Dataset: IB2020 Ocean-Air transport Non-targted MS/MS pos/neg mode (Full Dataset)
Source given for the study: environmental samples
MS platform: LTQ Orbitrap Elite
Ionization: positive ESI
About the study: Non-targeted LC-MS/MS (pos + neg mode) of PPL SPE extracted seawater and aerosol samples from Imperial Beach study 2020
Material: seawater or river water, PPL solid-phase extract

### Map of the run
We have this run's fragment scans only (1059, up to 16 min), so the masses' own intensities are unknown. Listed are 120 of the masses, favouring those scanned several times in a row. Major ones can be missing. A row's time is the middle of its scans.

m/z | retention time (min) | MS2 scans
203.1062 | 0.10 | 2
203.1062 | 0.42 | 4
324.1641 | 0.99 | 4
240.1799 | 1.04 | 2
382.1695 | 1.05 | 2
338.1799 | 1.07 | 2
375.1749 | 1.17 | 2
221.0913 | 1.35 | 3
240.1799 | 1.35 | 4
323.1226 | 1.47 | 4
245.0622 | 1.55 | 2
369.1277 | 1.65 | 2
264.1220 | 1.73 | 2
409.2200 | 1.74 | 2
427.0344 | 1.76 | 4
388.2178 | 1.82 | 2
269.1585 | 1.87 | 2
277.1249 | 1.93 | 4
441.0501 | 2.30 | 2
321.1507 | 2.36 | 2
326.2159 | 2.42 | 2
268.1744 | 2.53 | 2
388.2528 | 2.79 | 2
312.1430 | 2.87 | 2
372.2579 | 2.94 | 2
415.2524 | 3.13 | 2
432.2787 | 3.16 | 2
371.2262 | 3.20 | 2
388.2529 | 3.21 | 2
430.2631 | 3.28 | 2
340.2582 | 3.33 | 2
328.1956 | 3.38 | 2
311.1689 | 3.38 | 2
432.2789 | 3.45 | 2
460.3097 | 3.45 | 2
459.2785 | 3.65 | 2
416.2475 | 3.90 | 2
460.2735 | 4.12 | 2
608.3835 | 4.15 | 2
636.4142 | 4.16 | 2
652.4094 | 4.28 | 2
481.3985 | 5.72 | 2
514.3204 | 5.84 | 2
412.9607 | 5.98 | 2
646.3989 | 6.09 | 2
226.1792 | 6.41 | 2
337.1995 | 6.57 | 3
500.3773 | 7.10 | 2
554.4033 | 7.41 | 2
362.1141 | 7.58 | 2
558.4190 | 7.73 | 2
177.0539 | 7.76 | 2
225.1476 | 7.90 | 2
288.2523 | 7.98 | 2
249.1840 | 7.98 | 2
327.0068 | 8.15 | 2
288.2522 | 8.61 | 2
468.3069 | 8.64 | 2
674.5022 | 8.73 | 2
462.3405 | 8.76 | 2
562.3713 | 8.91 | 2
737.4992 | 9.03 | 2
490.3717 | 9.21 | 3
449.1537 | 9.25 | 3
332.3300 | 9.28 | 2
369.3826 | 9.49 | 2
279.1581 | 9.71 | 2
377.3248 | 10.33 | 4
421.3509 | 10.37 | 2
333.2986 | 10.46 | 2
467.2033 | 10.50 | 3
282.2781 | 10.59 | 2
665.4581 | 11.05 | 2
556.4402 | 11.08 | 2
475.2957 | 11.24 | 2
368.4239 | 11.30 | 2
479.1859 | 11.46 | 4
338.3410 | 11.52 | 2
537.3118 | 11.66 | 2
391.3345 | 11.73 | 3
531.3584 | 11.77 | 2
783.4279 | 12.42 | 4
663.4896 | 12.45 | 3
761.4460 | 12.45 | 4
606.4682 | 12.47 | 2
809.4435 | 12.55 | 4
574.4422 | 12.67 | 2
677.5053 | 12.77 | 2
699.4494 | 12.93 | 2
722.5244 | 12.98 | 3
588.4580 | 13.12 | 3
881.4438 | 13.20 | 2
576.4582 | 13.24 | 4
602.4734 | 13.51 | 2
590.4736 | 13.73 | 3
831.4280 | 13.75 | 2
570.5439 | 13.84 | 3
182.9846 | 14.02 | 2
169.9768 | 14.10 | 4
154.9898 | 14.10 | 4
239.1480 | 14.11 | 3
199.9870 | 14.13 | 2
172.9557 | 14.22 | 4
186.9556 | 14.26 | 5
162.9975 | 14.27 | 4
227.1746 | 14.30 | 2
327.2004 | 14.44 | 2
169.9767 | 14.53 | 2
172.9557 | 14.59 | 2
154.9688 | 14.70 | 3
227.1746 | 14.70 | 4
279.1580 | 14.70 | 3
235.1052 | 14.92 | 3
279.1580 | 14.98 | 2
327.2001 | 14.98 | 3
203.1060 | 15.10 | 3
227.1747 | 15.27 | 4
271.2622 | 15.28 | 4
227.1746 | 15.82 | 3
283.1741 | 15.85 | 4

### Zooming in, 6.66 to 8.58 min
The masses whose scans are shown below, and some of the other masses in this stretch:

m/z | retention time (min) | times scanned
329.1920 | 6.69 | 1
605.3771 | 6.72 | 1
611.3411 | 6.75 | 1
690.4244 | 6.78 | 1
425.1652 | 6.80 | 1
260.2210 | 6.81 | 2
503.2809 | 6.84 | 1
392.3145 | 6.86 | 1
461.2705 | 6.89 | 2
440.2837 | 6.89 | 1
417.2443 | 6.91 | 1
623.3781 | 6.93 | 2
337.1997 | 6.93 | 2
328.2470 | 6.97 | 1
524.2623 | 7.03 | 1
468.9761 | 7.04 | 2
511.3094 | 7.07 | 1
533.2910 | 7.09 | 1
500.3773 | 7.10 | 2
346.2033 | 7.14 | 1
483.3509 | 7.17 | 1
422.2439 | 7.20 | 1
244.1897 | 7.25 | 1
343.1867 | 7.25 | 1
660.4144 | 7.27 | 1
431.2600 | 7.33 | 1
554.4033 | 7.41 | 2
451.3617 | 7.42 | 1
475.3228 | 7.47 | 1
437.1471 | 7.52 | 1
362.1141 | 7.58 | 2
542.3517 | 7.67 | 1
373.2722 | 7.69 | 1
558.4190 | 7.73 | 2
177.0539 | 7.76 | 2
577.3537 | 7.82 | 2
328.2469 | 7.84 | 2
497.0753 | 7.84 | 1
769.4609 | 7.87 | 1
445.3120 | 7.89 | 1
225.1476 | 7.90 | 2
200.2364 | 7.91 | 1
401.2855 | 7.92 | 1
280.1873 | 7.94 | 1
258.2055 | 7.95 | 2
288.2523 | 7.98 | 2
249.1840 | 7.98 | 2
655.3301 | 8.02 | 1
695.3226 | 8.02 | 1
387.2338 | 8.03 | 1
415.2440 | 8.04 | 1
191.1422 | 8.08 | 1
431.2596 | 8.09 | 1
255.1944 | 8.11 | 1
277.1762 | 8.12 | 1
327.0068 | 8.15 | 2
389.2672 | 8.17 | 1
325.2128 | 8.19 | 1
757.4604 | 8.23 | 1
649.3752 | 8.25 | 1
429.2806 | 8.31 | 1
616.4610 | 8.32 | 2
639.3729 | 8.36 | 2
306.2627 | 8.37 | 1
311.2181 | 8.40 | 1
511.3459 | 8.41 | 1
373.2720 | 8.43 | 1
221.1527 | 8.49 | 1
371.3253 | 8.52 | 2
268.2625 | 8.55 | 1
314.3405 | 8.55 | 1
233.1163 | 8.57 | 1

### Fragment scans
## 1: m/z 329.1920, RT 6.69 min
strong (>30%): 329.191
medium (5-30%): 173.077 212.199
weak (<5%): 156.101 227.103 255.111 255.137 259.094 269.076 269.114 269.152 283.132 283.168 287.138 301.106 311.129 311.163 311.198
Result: Best ion formula, uncertain: C15H30NaO6+. A better scan would help confirm this.

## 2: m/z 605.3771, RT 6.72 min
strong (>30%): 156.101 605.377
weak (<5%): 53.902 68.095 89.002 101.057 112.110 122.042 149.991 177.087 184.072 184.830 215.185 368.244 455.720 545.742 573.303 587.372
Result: Best ion formula, uncertain: C33H53N2O8+. A better scan would help confirm this. (p = 0.79).
Assigned peaks:
156.101 C8H14NO2+
605.377 C33H53N2O8+ (precursor)

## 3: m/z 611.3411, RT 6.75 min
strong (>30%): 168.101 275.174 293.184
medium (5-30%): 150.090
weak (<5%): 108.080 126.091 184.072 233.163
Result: Composition C33H47N4O7+; not identified further. A better scan would help confirm this. (p = 0.96).
Assigned peaks:
150.090 C9H12NO+
168.101 C9H14NO2+
275.174 C16H23N2O2+
293.184 C16H25N2O3+

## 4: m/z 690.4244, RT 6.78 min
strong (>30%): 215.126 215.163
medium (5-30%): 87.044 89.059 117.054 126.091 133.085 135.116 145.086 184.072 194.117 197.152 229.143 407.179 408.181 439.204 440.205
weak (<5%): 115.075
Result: Likely formula C31H60O15 ([M+NH4]+, ion C31H64NO15+). A better scan would help confirm this. (p = 0.93).
Chance of each structure for C31H60O15 [M+NH4]+:
COC(=O)CCCCCCC(=O)OCCOCCOCCOCCOCCOCCOCCOCCOCCOCCOCCO (in silico) (0.15)
other (0.85)
Assigned peaks:
87.044 C4H7O2+
89.059 C4H9O2+
115.075 C6H11O2+
117.054 C5H9O3+
133.085 C6H13O3+
135.116 C10H15+
194.117 C11H16NO2+
197.152 C12H21O2+
215.126 C11H19O4+
215.163 C12H23O3+

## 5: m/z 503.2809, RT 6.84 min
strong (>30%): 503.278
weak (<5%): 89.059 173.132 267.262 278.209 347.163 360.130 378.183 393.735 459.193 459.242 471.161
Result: Best ion formula, uncertain: C23H44NaO10+. This ion alone may not settle the call.

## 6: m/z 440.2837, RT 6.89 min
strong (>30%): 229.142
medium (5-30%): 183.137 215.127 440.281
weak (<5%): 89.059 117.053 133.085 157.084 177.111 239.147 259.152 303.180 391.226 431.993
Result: Likely formula C20H38O9 ([M+NH4]+, ion C20H42NO9+). (p = 0.94).
Chance of each structure for C20H38O9 [M+NH4]+:
O=C(O)CCCCCCCCC(=O)OCCOCCOCCOCCOCCO (0.48)
other (0.52)
Assigned peaks:
133.085 C6H13O3+
183.137 C11H19O2+
215.127 C11H19O4+
229.142 C12H21O4+
440.281 C20H42NO9+ (precursor)

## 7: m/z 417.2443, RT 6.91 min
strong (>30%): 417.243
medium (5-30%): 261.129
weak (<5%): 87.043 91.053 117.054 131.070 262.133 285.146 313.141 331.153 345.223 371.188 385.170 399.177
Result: Likely formula C19H38O8 ([M+Na]+, ion C19H38NaO8+). (p = 0.88).
Assigned peaks:
261.129 C10H22NaO6+ loss of C9H16O2
345.223 C16H34NaO6+ loss of C3H4O2
417.243 C19H38NaO8+ (precursor)

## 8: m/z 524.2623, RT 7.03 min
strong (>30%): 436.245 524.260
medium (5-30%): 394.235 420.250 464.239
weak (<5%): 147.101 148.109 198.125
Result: Best ion formula, uncertain: C30H38NO7+. (p = 0.69).
Assigned peaks:
394.235 C25H32NO3+ loss of C5H6O4
420.250 C27H34NO3+ loss of C3H4O4
436.245 C27H34NO4+ loss of C3H4O3
464.239 C28H34NO5+ loss of C2H4O2
524.260 C30H38NO7+ (precursor)

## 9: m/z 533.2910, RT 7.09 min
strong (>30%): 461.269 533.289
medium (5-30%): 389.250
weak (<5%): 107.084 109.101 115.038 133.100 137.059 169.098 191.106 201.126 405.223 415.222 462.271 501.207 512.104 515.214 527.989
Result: Likely formula C24H46O11 ([M+Na]+, ion C24H46NaO11+). (p = 0.96).
Assigned peaks:
389.250 C20H37O7+ loss of C4H9NaO4
461.269 C21H42NaO9+ loss of C3H4O2
533.289 C24H46NaO11+ (precursor)

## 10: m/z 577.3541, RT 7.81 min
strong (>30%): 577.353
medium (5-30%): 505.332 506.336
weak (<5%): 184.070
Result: Likely formula C27H54O11 ([M+Na]+, ion C27H54NaO11+). This ion alone may not settle the call. (p = 0.91).
Assigned peaks:
505.332 C24H50NaO9+ loss of C3H4O2
577.353 C27H54NaO11+ (precursor)

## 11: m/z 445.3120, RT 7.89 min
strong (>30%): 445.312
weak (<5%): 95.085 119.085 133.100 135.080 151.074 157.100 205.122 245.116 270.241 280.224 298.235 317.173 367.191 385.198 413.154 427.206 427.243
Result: Low-mass fragments fit 157.100 C12H13+, 151.074 C9H11O2+, 135.080 C9H11O+, 133.100 C10H13+, 119.085 C9H11+, 95.085 C7H11+. No confident formula. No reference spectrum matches.

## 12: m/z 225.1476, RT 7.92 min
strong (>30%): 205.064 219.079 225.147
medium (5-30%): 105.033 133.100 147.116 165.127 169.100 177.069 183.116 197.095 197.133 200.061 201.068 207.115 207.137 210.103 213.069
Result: Likely formula C13H20O3 ([M+H]+, ion C13H21O3+).

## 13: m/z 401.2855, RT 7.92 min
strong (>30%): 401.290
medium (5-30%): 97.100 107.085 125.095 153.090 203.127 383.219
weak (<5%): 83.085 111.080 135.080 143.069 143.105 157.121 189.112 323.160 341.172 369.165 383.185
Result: Low-mass fragments fit 153.090 C9H13O2+, 143.105 C8H15O2+, 143.069 C7H11O3+, 135.080 C9H11O+, 125.095 C8H13O+, 111.080 C7H11O+, 107.085 C8H11+, 97.100 C7H13+, 83.085 C6H11+. No confident formula. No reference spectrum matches.

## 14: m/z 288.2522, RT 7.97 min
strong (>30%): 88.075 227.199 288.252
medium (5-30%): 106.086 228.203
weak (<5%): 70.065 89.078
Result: [M+H]+ of C16H33NO3; a weak lead is Lauryl diethanolamide, CCCCCCCCCCCC(=O)N(CCO)CCO or something close to it. (p = 0.61).
Assigned peaks:
70.065 C4H8N+
88.075 C4H10NO+
106.086 C4H12NO2+ loss of C12H22O
227.199 C14H27O2+ loss of C2H7NO
288.252 C16H34NO3+ (precursor)

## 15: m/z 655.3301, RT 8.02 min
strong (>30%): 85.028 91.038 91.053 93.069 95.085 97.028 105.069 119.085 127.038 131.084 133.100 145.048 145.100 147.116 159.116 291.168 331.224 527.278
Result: Best ion formula, uncertain: C33H51O13+.
Assigned peaks:
85.028 C4H5O2+
91.038 C3H7O3+
91.053 C7H7+
93.069 C7H9+
95.085 C7H11+
97.028 C5H5O2+
105.069 C8H9+
119.085 C9H11+
127.038 C6H7O3+
131.084 C10H11+
133.100 C10H13+
145.048 C6H9O4+
145.100 C11H13+
147.116 C11H15+
159.116 C12H15+
331.224 C21H31O3+

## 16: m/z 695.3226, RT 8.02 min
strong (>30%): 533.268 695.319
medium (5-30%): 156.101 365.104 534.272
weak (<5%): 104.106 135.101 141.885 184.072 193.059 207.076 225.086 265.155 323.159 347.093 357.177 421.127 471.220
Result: Best ion formula, uncertain: C33H52NaO14+.
Assigned peaks:
225.086 C13H14NaO2+
265.155 C17H22NaO+
323.159 C19H24NaO3+
347.093 C12H20NaO10+
365.104 C12H22NaO11+
533.268 C27H42NaO9+ loss of C6H10O5
695.319 C33H52NaO14+ (precursor)

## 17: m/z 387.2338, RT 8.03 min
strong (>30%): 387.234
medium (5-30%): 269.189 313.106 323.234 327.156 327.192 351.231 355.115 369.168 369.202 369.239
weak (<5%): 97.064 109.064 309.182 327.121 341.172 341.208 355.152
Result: Composition C18H36NaO7+; not identified further. This ion alone may not settle the call.

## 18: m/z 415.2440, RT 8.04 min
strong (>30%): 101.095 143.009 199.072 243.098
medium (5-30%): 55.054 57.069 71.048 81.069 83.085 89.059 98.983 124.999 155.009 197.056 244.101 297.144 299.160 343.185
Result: Likely formula C18H39O8P ([M+H]+, ion C18H40O8P+). (p = 0.97).
Assigned peaks:
55.054 C4H7+
57.069 C4H9+
71.048 C4H7O+
81.069 C6H9+
83.085 C6H11+
89.059 C4H9O2+
98.983 H4O4P+
101.095 C6H13O+
124.999 C2H6O4P+
143.009 C2H8O5P+
155.009 C3H8O5P+
197.056 C6H14O5P+
199.072 C6H16O5P+
243.098 C8H20O6P+ loss of C10H20O2
297.144 C12H26O6P+ loss of C6H14O2
299.160 C12H28O6P+ loss of C6H12O2
343.185 C14H32O7P+ loss of C4H8O

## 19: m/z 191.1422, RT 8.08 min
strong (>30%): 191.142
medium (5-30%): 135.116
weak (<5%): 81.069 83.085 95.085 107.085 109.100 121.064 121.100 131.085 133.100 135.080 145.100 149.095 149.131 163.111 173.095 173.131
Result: Composition C13H19O+; not identified further. (p = 1.00).
Assigned peaks:
81.069 C6H9+ loss of C7H10O
83.085 C6H11+ loss of C7H8O
95.085 C7H11+ loss of C6H8O
107.085 C8H11+ loss of C5H8O
109.100 C8H13+ loss of C5H6O
121.064 C8H9O+ loss of C5H10
121.100 C9H13+ loss of C4H6O
131.085 C10H11+ loss of C3H8O
133.100 C10H13+ loss of C3H6O
135.080 C9H11O+ loss of C4H8
135.116 C10H15+ loss of C3H4O
145.100 C11H13+ loss of C2H6O
149.095 C10H13O+ loss of C3H6
149.131 C11H17+ loss of C2H2O
163.111 C11H15O+ loss of C2H4
173.131 C13H17+ loss of H2O
191.142 C13H19O+ (precursor)

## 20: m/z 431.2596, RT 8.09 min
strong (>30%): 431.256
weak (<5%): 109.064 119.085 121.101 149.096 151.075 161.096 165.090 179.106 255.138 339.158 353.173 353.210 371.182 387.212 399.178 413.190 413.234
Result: Best ion formula, uncertain: C20H40NaO8+. This ion alone may not settle the call. (p = 0.65).
Assigned peaks:
109.064 C7H9O+
119.085 C9H11+
121.101 C9H13+
149.096 C10H13O+
151.075 C9H11O2+
161.096 C11H13O+
165.090 C10H13O2+
179.106 C11H15O2+
431.256 C20H40NaO8+ (precursor)

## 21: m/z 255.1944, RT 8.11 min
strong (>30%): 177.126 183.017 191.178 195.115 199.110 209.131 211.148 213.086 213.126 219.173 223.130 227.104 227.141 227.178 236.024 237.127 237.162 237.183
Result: Composition C15H27O3+; not identified further.

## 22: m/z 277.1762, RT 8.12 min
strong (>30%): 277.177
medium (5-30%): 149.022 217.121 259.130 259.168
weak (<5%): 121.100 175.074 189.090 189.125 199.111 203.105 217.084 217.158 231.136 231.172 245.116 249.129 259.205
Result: Composition C15H26NaO3+; not identified further. This ion alone may not settle the call.

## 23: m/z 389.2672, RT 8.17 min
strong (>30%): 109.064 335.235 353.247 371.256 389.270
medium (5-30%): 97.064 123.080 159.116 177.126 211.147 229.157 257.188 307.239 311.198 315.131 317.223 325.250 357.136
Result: Neutral losses: H2O to 371.256, 3 H2O to 335.235, CH2O2 + H2O to 325.250. Low-mass fragments fit 159.116 C12H15+, 123.080 C8H11O+, 109.064 C7H9O+, 97.064 C6H9O+. No confident formula. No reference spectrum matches.

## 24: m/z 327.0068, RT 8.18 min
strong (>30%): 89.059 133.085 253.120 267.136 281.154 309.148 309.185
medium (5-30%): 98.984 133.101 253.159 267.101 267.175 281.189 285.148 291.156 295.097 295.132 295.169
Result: Best ion formula, uncertain: C9H19Cl3O4P+. A better scan would help confirm this.

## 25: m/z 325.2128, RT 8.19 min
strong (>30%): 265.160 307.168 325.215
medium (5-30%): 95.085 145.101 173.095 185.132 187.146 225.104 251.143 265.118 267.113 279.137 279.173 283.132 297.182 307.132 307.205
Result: Best ion formula, uncertain: C20H30NaO2+. Possibly formed in the source.

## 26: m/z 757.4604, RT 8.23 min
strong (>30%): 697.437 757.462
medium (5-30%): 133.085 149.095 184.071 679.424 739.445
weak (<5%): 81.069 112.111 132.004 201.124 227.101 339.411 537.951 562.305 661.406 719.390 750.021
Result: Best ion formula, uncertain: C42H65N2O10+. (p = 0.87).
Chance of each structure for C42H64N2O10 [M+H]+:
CNCCNCC1(O)C2OC(=O)C=C2C2C(CC3(O)C2(C)CCC2C3(O)CC3CC(C(C)C4CCCC4)CCC4C(O)CCC2(C=O)C34OC(C)=O)C1O (in silico) (0.05)
CNCCNCC1(O)C2OC(=O)C=C2C2C(CC3(OC(C)=O)C2(C)CCC2C3(O)CC3CC(C(C)C4CCCC4)CCC4C(O)CCC2(C=O)C34O)C1O (in silico) (0.03)
CNCCNCC1(O)C2OC(=O)C=C2C2C(CC3(O)C2(C)CCC2C3(O)CC3CC(C(C)C4CCCC4)CCC4C(OC(C)=O)CCC2(C=O)C34O)C1O (in silico) (0.03)
other (0.89)
Assigned peaks:
81.069 C6H9+
112.111 C7H14N+
149.095 C10H13O+
227.101 C10H15N2O4+
661.406 C41H57O7+
679.424 C37H61NO10+•
697.437 C40H61N2O8+ loss of C2H4O2
757.462 C42H65N2O10+ (precursor)

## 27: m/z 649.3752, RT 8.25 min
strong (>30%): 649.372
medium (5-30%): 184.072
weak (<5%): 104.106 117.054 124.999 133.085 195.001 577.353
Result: Low-mass fragments fit 133.085 C6H13O3+, 117.054 C5H9O3+, 104.106 C5H14NO+. Often a marker: 104.106 (choline); isomers are possible. No confident formula. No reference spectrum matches.

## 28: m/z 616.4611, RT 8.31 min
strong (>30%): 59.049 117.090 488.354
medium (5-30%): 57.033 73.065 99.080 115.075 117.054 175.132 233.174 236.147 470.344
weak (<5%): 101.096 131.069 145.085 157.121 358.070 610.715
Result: [M+NH4]+ of C30H62O11, probably PPG (10), CC(O)COC(C)COC(C)COC(C)COC(C)COC(C)COC(C)COC(C)COC(C)COC(C)CO. (p = 0.87).
Chance of each structure for C30H62O11 [M+NH4]+:
PPG (10), CC(O)COC(C)COC(C)COC(C)COC(C)COC(C)COC(C)COC(C)COC(C)COC(C)CO (0.87)
CC(O)COC(C)COC(C)COC(C)COC(C)COCC(C)OCC(C)OCC(C)OCC(C)OCC(C)O (0.04)
other (0.09)
Assigned peaks:
57.033 C3H5O+
59.049 C3H7O+
73.065 C4H9O+
99.080 C6H11O+
101.096 C6H13O+
115.075 C6H11O2+
117.054 C5H9O3+
117.090 C6H13O2+
131.069 C6H11O3+
157.121 C9H17O2+
175.132 C9H19O3+
233.174 C12H25O4+
236.147 C10H22NO5+

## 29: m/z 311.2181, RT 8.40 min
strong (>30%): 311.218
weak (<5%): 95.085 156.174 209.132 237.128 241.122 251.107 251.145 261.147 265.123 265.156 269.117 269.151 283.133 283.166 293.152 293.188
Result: Best ion formula, uncertain: C16H32NaO4+. This ion alone may not settle the call.

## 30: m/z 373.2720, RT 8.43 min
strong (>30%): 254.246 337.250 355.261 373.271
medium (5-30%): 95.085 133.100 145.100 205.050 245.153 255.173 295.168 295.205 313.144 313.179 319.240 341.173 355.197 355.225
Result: Composition C24H37O3+; not identified further. (p = 1.00).
Assigned peaks:
95.085 C7H11+
133.100 C10H13+
145.100 C11H13+
245.153 C16H21O2+ loss of C8H16O
255.173 C18H23O+ loss of C6H14O2
319.240 C24H31+ loss of 3 H2O
337.250 C24H33O+ loss of 2 H2O
355.261 C24H35O2+ loss of H2O
373.271 C24H37O3+ (precursor)

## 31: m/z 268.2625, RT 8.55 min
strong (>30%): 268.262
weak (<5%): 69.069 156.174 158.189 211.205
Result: Composition C17H34NO+; not identified further. (p = 0.99).
Assigned peaks:
69.069 C5H9+ loss of C12H25NO
156.174 C10H22N+ loss of C7H12O
158.189 C10H24N+ loss of C7H10O
211.205 C14H27O+ loss of C3H7N
268.262 C17H34NO+ (precursor)

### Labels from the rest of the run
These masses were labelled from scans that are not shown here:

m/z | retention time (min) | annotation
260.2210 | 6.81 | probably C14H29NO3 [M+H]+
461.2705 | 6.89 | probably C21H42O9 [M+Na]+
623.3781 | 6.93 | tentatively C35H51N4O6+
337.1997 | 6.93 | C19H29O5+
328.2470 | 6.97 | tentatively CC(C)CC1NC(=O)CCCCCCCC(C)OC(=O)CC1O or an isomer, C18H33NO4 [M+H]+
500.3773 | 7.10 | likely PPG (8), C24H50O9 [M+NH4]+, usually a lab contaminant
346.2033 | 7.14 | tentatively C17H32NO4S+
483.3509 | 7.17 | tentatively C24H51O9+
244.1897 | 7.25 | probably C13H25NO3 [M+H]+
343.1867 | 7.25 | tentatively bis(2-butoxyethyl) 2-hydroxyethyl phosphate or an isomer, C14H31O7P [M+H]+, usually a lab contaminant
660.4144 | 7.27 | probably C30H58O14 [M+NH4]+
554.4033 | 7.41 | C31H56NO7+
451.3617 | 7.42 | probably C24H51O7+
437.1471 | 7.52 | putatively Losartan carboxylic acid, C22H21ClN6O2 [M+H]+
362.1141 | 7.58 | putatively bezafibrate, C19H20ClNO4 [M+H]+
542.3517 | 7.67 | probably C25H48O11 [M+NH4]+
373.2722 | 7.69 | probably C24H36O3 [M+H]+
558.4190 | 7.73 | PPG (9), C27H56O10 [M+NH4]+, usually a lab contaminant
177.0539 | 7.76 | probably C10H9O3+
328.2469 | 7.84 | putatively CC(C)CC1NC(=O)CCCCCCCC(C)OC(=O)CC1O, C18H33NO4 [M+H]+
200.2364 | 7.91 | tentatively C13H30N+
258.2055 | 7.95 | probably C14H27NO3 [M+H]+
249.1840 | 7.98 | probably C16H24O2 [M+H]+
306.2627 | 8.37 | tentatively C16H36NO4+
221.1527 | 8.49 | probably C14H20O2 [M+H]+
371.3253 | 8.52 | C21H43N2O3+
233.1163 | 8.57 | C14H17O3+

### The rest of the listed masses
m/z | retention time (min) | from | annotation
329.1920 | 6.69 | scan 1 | tentatively C15H30NaO6+
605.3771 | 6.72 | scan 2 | tentatively C33H53N2O8+
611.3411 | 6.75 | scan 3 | probably C33H47N4O7+
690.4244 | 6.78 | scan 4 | probably C31H60O15 [M+NH4]+
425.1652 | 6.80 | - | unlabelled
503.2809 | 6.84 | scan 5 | tentatively C23H44NaO10+
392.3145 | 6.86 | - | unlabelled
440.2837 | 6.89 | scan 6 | probably C20H38O9 [M+NH4]+
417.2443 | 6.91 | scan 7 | probably C19H38O8 [M+Na]+
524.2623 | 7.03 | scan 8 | tentatively C30H38NO7+
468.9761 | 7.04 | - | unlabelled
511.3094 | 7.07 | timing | probably [M+H]+ of the molecule that gives 533.2910 (C24H46O11)
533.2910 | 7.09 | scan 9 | probably C24H46O11 [M+Na]+
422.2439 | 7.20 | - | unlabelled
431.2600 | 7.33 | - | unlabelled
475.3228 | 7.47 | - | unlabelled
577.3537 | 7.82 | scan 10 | probably C27H54O11 [M+Na]+
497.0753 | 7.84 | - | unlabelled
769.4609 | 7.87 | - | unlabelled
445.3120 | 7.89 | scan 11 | unlabelled
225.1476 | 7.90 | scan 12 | probably C13H20O3 [M+H]+
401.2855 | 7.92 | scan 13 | unlabelled
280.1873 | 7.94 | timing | probably [M+Na]+ of the molecule that gives 258.2055 (C14H27NO3)
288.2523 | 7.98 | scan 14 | tentatively Lauryl diethanolamide or an isomer, C16H33NO3 [M+H]+, usually a lab contaminant
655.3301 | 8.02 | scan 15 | tentatively C33H51O13+
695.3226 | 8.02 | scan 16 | tentatively C33H52NaO14+
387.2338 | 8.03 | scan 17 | probably C18H36NaO7+
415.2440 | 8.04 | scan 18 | probably C18H39O8P [M+H]+
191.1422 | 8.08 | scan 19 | C13H19O+
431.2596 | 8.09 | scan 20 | tentatively C20H40NaO8+
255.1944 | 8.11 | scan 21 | probably C15H27O3+
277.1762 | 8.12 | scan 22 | probably C15H26NaO3+
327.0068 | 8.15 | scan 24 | tentatively C9H19Cl3O4P+
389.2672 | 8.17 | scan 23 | unlabelled
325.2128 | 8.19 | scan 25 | tentatively C20H30NaO2+
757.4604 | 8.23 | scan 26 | tentatively C42H65N2O10+
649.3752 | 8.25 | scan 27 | unlabelled
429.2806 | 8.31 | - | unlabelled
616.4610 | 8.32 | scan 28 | likely PPG (10), C30H62O11 [M+NH4]+, usually a lab contaminant
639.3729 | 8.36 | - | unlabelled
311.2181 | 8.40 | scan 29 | tentatively C16H32NaO4+
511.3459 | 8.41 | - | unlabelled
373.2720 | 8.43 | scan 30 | C24H37O3+
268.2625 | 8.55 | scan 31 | C17H34NO+
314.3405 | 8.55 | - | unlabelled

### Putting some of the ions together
- At 7.09 min, 2 masses probably come from one molecule, C24H46O11: 533.2910 [M+Na]+ and 511.3094 [M+H]+.
- At 7.95 min, 2 masses probably come from one molecule, C14H27NO3: 258.2055 [M+H]+ and 280.1873 [M+Na]+.